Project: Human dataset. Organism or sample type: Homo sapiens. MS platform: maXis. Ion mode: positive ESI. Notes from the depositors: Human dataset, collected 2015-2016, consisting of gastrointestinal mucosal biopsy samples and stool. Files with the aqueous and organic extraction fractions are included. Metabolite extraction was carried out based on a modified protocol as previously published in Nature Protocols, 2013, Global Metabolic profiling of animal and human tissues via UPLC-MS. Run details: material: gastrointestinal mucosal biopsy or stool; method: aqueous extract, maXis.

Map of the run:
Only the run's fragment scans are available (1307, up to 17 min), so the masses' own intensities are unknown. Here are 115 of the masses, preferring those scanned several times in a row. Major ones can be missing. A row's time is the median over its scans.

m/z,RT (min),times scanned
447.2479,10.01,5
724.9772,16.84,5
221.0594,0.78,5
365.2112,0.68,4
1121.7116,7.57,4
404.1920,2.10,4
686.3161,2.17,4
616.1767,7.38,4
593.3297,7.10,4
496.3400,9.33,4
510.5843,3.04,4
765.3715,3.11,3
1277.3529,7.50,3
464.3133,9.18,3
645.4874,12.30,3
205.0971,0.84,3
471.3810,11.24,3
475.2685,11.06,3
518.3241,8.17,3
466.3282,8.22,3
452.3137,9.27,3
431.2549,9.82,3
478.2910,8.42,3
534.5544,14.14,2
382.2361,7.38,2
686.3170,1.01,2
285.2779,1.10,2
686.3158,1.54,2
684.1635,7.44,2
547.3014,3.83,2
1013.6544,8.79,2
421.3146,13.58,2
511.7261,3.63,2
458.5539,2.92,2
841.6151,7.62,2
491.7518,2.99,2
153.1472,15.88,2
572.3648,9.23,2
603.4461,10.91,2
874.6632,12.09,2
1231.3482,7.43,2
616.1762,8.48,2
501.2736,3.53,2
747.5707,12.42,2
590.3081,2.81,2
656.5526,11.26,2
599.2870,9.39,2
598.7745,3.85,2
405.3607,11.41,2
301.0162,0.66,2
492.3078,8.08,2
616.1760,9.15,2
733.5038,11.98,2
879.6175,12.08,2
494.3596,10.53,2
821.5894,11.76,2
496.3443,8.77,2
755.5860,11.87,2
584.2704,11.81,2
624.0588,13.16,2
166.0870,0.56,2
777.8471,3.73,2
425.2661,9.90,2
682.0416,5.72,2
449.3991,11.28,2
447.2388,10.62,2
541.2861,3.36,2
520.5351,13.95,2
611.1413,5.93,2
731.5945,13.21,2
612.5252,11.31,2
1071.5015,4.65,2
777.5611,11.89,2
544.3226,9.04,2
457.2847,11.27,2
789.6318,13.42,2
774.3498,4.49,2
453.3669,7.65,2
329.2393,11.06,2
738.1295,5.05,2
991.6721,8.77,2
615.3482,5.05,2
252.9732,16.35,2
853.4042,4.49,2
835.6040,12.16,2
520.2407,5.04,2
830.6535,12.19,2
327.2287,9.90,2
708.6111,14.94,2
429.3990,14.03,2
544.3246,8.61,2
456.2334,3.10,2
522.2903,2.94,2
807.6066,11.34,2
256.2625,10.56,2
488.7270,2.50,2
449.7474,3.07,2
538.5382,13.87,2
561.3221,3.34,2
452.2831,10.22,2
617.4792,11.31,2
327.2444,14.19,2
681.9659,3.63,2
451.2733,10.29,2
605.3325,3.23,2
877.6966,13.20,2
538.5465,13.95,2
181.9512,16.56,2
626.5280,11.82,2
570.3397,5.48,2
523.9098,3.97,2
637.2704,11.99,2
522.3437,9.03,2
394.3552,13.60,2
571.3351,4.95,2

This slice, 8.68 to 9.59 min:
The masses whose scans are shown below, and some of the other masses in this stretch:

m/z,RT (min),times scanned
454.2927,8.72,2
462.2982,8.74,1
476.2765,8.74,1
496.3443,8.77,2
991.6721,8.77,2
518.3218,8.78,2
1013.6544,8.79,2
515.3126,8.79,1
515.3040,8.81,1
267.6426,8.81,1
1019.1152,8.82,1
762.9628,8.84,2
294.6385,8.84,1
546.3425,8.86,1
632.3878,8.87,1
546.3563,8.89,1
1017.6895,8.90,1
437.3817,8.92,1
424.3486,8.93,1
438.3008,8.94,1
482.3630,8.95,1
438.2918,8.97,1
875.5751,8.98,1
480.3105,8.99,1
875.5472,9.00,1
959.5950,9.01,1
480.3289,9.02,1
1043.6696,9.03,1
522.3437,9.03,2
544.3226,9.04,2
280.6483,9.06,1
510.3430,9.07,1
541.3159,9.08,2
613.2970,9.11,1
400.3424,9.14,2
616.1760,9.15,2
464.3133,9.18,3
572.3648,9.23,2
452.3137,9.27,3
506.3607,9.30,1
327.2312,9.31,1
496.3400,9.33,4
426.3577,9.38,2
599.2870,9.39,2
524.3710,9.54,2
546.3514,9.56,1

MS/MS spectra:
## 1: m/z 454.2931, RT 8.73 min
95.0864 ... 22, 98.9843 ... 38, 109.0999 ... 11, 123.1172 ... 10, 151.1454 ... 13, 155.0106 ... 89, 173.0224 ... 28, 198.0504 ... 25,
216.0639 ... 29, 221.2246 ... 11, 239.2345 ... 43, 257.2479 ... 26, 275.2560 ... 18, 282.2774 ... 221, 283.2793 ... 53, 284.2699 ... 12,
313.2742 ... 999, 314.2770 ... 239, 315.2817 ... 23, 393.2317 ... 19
LPE 16:0, C21H44NO7P, [M+H]+; lysophosphatidylethanolamine by its class-specific fragments. The spectrum gives chain length, not branching or attachment site.
Peak assignments:
- 155.0106 C3H8O5P+
- 282.2774 C18H36NO+
- 313.2742 C19H37O3+

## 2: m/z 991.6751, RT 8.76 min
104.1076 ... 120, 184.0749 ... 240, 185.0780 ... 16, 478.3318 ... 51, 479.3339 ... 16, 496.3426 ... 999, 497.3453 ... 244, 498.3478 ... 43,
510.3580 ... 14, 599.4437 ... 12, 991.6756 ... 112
The ion is C48H101N2O14P2+. Likely class: Glycerophospholipids.
Peak assignments:
- 104.1076 C5H14NO+
- 991.6756 C48H101N2O14P2+ (precursor)

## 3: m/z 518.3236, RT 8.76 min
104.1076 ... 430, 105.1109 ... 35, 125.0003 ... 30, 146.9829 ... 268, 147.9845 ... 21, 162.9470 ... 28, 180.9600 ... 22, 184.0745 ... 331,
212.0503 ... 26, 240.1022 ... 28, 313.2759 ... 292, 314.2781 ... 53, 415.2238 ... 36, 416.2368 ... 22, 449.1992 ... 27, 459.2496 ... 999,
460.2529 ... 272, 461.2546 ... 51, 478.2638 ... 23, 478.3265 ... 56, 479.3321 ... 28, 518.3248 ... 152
[M+Na]+ of LPC 16:0, C24H50NO7P.
Peak assignments:
- 104.1076 C5H14NO+
- 146.9829 C2H5NaO4P+
- 313.2759 C19H37O3+
- 459.2496 C21H41NaO7P+ (loss of C3H9N)
- 518.3248 C24H50NNaO7P+ (precursor)

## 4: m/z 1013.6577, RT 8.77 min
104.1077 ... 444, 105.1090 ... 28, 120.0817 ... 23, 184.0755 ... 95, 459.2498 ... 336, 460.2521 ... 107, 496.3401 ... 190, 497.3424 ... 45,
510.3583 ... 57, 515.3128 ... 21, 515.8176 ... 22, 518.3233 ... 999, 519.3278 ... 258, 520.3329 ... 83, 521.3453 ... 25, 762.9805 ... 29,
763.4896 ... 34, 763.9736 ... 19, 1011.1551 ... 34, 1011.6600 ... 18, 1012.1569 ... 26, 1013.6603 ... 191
Elutes with scan 3, and together they fit one molecule, C24H50NO7P, as [M+Na]+ there and [2M+Na]+ here. The ion is then C48H100N2NaO14P2+.
Peak assignments:
- 104.1077 C5H14NO+
- 184.0755 C12H10NO+
- 1013.6603 C48H100N2NaO14P2+ (precursor)

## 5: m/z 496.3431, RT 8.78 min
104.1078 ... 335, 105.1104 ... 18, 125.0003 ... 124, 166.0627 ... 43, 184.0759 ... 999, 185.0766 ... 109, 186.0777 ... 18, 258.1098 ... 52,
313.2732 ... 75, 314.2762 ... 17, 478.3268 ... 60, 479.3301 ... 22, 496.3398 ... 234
Lipid LPC 16:0 (C24H50NO7P, [M+H]+), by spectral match. (lysophosphatidylcholine).
Peak assignments:
- 104.1078 C5H14NO+
- 125.0003 C2H6O4P+
- 166.0627 C5H13NO3P+
- 184.0759 C12H10NO+
- 258.1098 C8H21NO6P+
- 313.2732 C19H37O3+
- 478.3268 C24H49NO6P+ (loss of H2O)
- 496.3398 C24H51NO7P+ (precursor)

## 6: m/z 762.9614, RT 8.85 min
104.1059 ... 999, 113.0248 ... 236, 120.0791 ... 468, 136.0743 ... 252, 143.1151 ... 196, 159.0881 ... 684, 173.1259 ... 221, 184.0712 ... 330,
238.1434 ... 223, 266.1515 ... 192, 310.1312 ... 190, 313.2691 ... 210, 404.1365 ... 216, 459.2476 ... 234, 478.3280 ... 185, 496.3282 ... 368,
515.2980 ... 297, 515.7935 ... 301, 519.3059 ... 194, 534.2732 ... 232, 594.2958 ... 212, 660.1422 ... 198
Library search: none. Formula: undetermined. Fragments with one fitting formula: 113.0248 C5H5O3+, 104.1059 C5H14NO+. Often a marker: 104.1059 (choline); isomers are possible.

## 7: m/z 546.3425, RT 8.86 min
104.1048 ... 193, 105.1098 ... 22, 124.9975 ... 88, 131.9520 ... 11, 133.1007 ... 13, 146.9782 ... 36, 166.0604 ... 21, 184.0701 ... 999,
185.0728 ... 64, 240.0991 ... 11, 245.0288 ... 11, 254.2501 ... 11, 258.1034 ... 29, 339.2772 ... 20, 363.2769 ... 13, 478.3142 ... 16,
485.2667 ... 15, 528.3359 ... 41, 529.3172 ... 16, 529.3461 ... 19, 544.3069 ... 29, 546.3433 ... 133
Ion formula probably C26H52NNaO7P+. What was isolated is the M+2 isotope of that ion.

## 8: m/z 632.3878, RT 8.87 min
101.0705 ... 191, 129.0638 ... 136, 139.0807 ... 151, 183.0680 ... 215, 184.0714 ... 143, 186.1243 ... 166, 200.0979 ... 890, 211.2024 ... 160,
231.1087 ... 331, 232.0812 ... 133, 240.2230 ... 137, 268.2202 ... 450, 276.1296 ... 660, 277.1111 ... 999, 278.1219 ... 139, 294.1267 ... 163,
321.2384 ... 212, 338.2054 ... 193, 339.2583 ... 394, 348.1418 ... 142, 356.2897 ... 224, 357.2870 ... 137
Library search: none. Formula: undetermined. Fragments with one fitting formula: 101.0705 C4H9N2O+.

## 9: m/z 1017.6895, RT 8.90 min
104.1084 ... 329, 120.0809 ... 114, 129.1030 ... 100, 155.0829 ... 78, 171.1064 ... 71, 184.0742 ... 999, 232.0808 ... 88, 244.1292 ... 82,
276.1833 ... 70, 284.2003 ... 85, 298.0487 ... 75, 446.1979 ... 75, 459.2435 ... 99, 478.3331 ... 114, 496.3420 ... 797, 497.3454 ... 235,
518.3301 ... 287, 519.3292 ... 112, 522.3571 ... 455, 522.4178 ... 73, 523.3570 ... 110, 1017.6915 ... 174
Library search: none. Formula: undetermined. Fragments with one fitting formula: 120.0809 C8H10N+, 104.1084 C5H14NO+. Often a marker: 104.1084 (choline); isomers are possible.

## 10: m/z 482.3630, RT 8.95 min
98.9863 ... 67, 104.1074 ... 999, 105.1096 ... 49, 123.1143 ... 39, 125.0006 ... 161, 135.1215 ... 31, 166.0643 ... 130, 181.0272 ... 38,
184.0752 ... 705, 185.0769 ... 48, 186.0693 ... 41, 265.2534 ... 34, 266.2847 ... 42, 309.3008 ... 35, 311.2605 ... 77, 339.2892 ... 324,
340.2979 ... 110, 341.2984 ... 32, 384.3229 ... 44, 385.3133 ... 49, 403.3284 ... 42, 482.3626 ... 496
[M+H]+ of C24H52NO6P. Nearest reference: LPC O-16:0; the fit is partial. Compound class: ether lysophosphatidylcholine.
Peak assignments:
- 104.1074 C5H14NO+
- 125.0006 C2H6O4P+
- 482.3626 C24H53NO6P+ (precursor)

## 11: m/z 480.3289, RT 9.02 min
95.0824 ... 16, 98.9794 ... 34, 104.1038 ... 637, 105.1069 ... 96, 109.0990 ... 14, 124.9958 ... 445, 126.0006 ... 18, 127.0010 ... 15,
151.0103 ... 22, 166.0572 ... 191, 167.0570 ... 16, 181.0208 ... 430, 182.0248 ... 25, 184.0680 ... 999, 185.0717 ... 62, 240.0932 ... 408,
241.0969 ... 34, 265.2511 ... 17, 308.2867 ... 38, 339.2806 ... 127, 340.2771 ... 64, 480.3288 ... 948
Ion formula probably C27H46NO6+. The call may need more than this one scan. Much of the strong signal is not assigned to this ion.

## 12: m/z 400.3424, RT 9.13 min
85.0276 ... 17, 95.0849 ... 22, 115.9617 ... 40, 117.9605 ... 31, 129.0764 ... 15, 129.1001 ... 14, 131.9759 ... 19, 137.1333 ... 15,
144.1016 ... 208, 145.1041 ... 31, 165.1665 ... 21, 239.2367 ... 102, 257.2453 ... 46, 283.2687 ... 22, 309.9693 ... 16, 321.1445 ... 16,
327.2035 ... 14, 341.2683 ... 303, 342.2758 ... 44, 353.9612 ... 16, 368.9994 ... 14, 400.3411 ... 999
The ion is C23H46NO4+. Likely class: Fatty Acyls.
Peak assignments:
- 85.0276 C4H5O2+
- 95.0849 C7H11+
- 137.1333 C10H17+
- 144.1016 C7H14NO2+
- 239.2367 C16H31O+
- 341.2683 C20H37O4+ (loss of C3H9N)
- 400.3411 C23H46NO4+ (precursor)

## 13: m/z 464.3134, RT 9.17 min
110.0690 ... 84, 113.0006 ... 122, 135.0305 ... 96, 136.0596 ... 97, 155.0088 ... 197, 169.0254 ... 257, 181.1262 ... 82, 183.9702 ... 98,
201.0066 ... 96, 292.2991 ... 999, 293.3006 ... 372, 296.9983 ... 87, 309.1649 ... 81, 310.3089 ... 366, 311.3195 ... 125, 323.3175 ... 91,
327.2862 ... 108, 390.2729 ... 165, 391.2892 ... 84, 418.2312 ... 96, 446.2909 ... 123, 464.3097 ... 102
The ion is C23H47NO6P+. Likely class: Glycerophospholipids.
Peak assignments:
- 113.0006 CH6O4P+
- 169.0254 C4H10O5P+
- 292.2991 C20H38N+
- 310.3089 C20H40NO+
- 464.3097 C23H47NO6P+ (precursor)

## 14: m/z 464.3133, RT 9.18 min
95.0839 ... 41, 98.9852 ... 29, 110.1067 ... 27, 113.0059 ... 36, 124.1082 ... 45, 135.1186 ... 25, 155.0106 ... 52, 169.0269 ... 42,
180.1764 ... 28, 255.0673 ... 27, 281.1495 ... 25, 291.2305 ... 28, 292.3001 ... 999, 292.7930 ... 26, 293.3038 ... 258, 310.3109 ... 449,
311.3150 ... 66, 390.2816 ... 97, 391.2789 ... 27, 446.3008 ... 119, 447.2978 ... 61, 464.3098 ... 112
Tentative: LPE O-18:2 (C23H46NO6P, [M+H]+). Compound class: ether lysophosphatidylethanolamine.
Peak assignments:
- 155.0106 C3H8O5P+
- 292.3001 C20H38N+
- 310.3109 C20H40NO+
- 446.3008 C23H45NO5P+ (loss of H2O)
- 464.3098 C23H47NO6P+ (precursor)

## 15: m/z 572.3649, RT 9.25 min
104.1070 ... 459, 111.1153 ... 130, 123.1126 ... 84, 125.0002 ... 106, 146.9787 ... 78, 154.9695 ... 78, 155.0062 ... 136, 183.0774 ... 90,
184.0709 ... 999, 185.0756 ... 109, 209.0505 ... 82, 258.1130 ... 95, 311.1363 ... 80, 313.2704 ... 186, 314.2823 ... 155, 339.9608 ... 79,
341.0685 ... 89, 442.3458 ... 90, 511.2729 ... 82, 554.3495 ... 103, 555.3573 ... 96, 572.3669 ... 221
Ion formula probably C30H55NO7P+.

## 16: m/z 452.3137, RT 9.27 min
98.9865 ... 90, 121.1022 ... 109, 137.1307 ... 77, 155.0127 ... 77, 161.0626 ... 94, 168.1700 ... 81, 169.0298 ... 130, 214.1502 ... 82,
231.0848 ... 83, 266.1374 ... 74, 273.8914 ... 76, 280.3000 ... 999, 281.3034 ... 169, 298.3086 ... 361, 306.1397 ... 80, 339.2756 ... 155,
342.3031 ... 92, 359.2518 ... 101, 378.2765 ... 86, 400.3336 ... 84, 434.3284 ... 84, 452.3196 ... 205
Likely formula C22H46NO6P ([M+H]+, ion C22H47NO6P+). Likely class: Glycerophospholipids. This scan alone may not settle the call.
Peak assignments:
- 121.1022 C9H13+
- 280.3000 C19H38N+
- 298.3086 C19H40NO+
- 342.3031 C20H40NO3+
- 378.2765 C19H41NO4P+ (loss of C3H6O2)

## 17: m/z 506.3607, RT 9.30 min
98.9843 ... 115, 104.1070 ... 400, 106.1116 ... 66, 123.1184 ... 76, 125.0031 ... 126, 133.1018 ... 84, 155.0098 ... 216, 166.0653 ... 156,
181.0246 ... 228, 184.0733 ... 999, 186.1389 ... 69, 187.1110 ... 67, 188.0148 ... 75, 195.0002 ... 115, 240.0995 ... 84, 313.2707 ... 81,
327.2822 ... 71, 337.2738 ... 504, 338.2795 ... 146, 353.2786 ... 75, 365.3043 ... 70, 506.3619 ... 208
A weak lead: LPC O-18:2, C26H52NO6P, [M+H]+.
Peak assignments:
- 98.9843 H4O4P+
- 104.1070 C5H14NO+
- 133.1018 C10H13+
- 155.0098 C3H8O5P+
- 166.0653 C12H8N+
- 184.0733 C5H15NO4P+
- 187.1110 C13H15O+
- 240.0995 C8H19NO5P+
- 337.2738 C21H37O3+
- 365.3043 C23H41O3+
- 506.3619 C26H53NO6P+ (precursor)

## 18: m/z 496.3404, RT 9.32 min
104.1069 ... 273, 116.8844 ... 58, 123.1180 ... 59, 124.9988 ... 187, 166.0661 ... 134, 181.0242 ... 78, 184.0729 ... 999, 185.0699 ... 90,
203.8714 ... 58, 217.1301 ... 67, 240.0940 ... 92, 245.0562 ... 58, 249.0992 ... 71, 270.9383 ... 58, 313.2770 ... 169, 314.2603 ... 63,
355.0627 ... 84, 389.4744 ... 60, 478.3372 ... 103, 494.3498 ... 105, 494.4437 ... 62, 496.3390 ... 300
lysophosphatidylcholine; LPC 16:0; C24H50NO7P; [M+H]+.
Peak assignments:
- 104.1069 C5H14NO+
- 123.1180 C9H15+
- 124.9988 C2H6O4P+
- 166.0661 C12H8N+
- 184.0729 C5H15NO4P+
- 245.0562 C10H14O5P+
- 496.3390 C24H51NO7P+ (precursor)

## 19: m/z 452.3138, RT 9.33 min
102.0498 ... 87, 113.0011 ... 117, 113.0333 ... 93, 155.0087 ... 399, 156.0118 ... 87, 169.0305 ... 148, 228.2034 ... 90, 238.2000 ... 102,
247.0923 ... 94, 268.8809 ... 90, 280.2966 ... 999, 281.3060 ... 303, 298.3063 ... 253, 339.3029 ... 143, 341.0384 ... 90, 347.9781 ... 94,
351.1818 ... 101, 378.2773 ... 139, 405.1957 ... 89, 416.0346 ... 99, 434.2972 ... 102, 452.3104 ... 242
The ion is C22H47NO6P+. This scan alone may not settle the call.

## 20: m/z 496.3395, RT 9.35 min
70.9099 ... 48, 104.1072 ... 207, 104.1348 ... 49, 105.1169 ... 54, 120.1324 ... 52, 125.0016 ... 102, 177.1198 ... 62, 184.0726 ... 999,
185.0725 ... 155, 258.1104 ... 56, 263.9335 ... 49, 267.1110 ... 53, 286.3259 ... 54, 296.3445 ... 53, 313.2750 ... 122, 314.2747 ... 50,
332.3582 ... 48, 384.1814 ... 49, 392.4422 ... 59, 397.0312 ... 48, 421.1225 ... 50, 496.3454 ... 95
LPC 16:0, C24H50NO7P, [M+H]+; lysophosphatidylcholine by its class-specific fragments.
Peak assignments:
- 104.1072 C5H14NO+
- 184.0726 C5H15NO4P+
- 258.1104 C8H21NO6P+
- 313.2750 C19H37O3+
- 496.3454 C24H51NO7P+ (precursor)

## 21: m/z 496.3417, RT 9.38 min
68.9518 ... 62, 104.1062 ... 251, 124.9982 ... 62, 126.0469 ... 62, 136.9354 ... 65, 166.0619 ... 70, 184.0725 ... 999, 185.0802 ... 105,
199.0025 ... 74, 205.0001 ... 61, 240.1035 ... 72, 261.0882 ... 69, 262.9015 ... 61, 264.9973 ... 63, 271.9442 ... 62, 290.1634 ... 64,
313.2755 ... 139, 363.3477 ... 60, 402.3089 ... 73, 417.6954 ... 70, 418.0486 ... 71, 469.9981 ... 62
Ion formula probably C24H51NO7P+. Likely class: Glycerophospholipids.
Peak assignments:
- 104.1062 C5H14NO+
- 166.0619 C5H13NO3P+
- 184.0725 C5H15NO4P+
- 185.0802 C9H13O4+
- 261.0882 C11H18O5P+
- 313.2755 C19H37O3+

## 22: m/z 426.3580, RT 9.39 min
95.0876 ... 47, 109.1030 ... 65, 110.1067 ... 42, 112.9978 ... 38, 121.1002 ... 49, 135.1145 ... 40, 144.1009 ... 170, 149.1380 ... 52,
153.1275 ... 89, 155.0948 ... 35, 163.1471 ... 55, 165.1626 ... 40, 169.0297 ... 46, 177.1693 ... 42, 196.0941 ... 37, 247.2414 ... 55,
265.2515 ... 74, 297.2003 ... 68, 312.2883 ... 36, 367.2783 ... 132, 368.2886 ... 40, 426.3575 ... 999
Ion formula probably C25H48NO4+.

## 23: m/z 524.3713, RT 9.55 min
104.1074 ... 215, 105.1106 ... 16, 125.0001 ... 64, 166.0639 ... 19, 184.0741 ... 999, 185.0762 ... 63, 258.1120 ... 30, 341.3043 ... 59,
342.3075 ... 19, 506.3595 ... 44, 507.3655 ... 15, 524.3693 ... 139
Lipid: LPC 18:0 (C26H54NO7P, [M+H]+).
Peak assignments:
- 104.1074 C5H14NO+
- 125.0001 C2H6O4P+
- 184.0741 C5H15NO4P+
- 341.3043 C21H41O3+
- 506.3595 C26H53NO6P+ (loss of H2O)
- 524.3693 C26H55NO7P+ (precursor)

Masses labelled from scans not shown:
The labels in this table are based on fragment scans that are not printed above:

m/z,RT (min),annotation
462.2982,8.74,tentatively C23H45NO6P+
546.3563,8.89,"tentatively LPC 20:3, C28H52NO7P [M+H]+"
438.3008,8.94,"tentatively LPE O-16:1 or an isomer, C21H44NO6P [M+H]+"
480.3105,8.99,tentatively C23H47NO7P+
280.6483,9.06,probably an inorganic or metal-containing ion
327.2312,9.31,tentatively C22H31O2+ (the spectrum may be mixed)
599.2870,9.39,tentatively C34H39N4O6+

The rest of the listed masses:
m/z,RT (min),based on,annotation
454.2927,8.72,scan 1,"LPE 16:0, C21H44NO7P [M+H]+"
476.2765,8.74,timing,probably [M+Na]+ of the molecule that gives 454.2927 (LPE 16:0)
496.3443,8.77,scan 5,"putatively LPC 16:0, C24H50NO7P [M+H]+"
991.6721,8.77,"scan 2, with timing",probably [2M+H]+ of the molecule that gives 518.3218 (LPC 16:0)
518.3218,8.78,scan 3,"LPC 16:0, C24H50NO7P [M+Na]+"
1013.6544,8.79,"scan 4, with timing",probably [2M+Na]+ of the molecule that gives 518.3218 (LPC 16:0)
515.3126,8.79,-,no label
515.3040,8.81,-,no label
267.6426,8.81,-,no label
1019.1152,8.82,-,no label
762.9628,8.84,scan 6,no label
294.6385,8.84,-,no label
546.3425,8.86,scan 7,perhaps an isotope peak of C26H52NNaO7P+
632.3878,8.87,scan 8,no label
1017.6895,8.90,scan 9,no label
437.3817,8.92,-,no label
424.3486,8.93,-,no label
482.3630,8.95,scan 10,"tentatively LPC O-16:0 or an isomer, C24H52NO6P [M+H]+"
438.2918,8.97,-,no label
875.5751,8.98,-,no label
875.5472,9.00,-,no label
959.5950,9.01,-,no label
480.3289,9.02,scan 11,tentatively C27H46NO6+ (the spectrum may be mixed)
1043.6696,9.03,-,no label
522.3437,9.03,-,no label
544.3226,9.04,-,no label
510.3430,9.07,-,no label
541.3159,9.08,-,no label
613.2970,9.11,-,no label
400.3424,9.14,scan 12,C23H46NO4+
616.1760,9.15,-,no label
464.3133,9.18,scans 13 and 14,"tentatively LPE O-18:2 or an isomer, C23H46NO6P [M+H]+"
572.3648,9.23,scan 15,tentatively C30H55NO7P+
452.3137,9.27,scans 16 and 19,probably C22H46NO6P [M+H]+
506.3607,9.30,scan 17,"tentatively LPC O-18:2, C26H52NO6P [M+H]+"
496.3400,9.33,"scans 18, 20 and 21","LPC 16:0, C24H50NO7P [M+H]+"
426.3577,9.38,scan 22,tentatively C25H48NO4+
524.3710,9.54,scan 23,"LPC 18:0, C26H54NO7P [M+H]+"
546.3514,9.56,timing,probably [M+Na]+ of the molecule that gives 524.3710 (LPC 18:0)

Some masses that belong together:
- At 8.72 min, 2 masses probably come from one molecule, LPE 16:0 (C21H44NO7P): 454.2927 [M+H]+ and 476.2765 [M+Na]+.
- At 8.78 min, 3 masses probably come from one molecule, LPC 16:0 (C24H50NO7P): 518.3218 [M+Na]+, 991.6721 [2M+H]+ and 1013.6544 [2M+Na]+.
- At 9.54 min, 2 masses probably come from one molecule, LPC 18:0 (C26H54NO7P): 524.3710 [M+H]+ and 546.3514 [M+Na]+.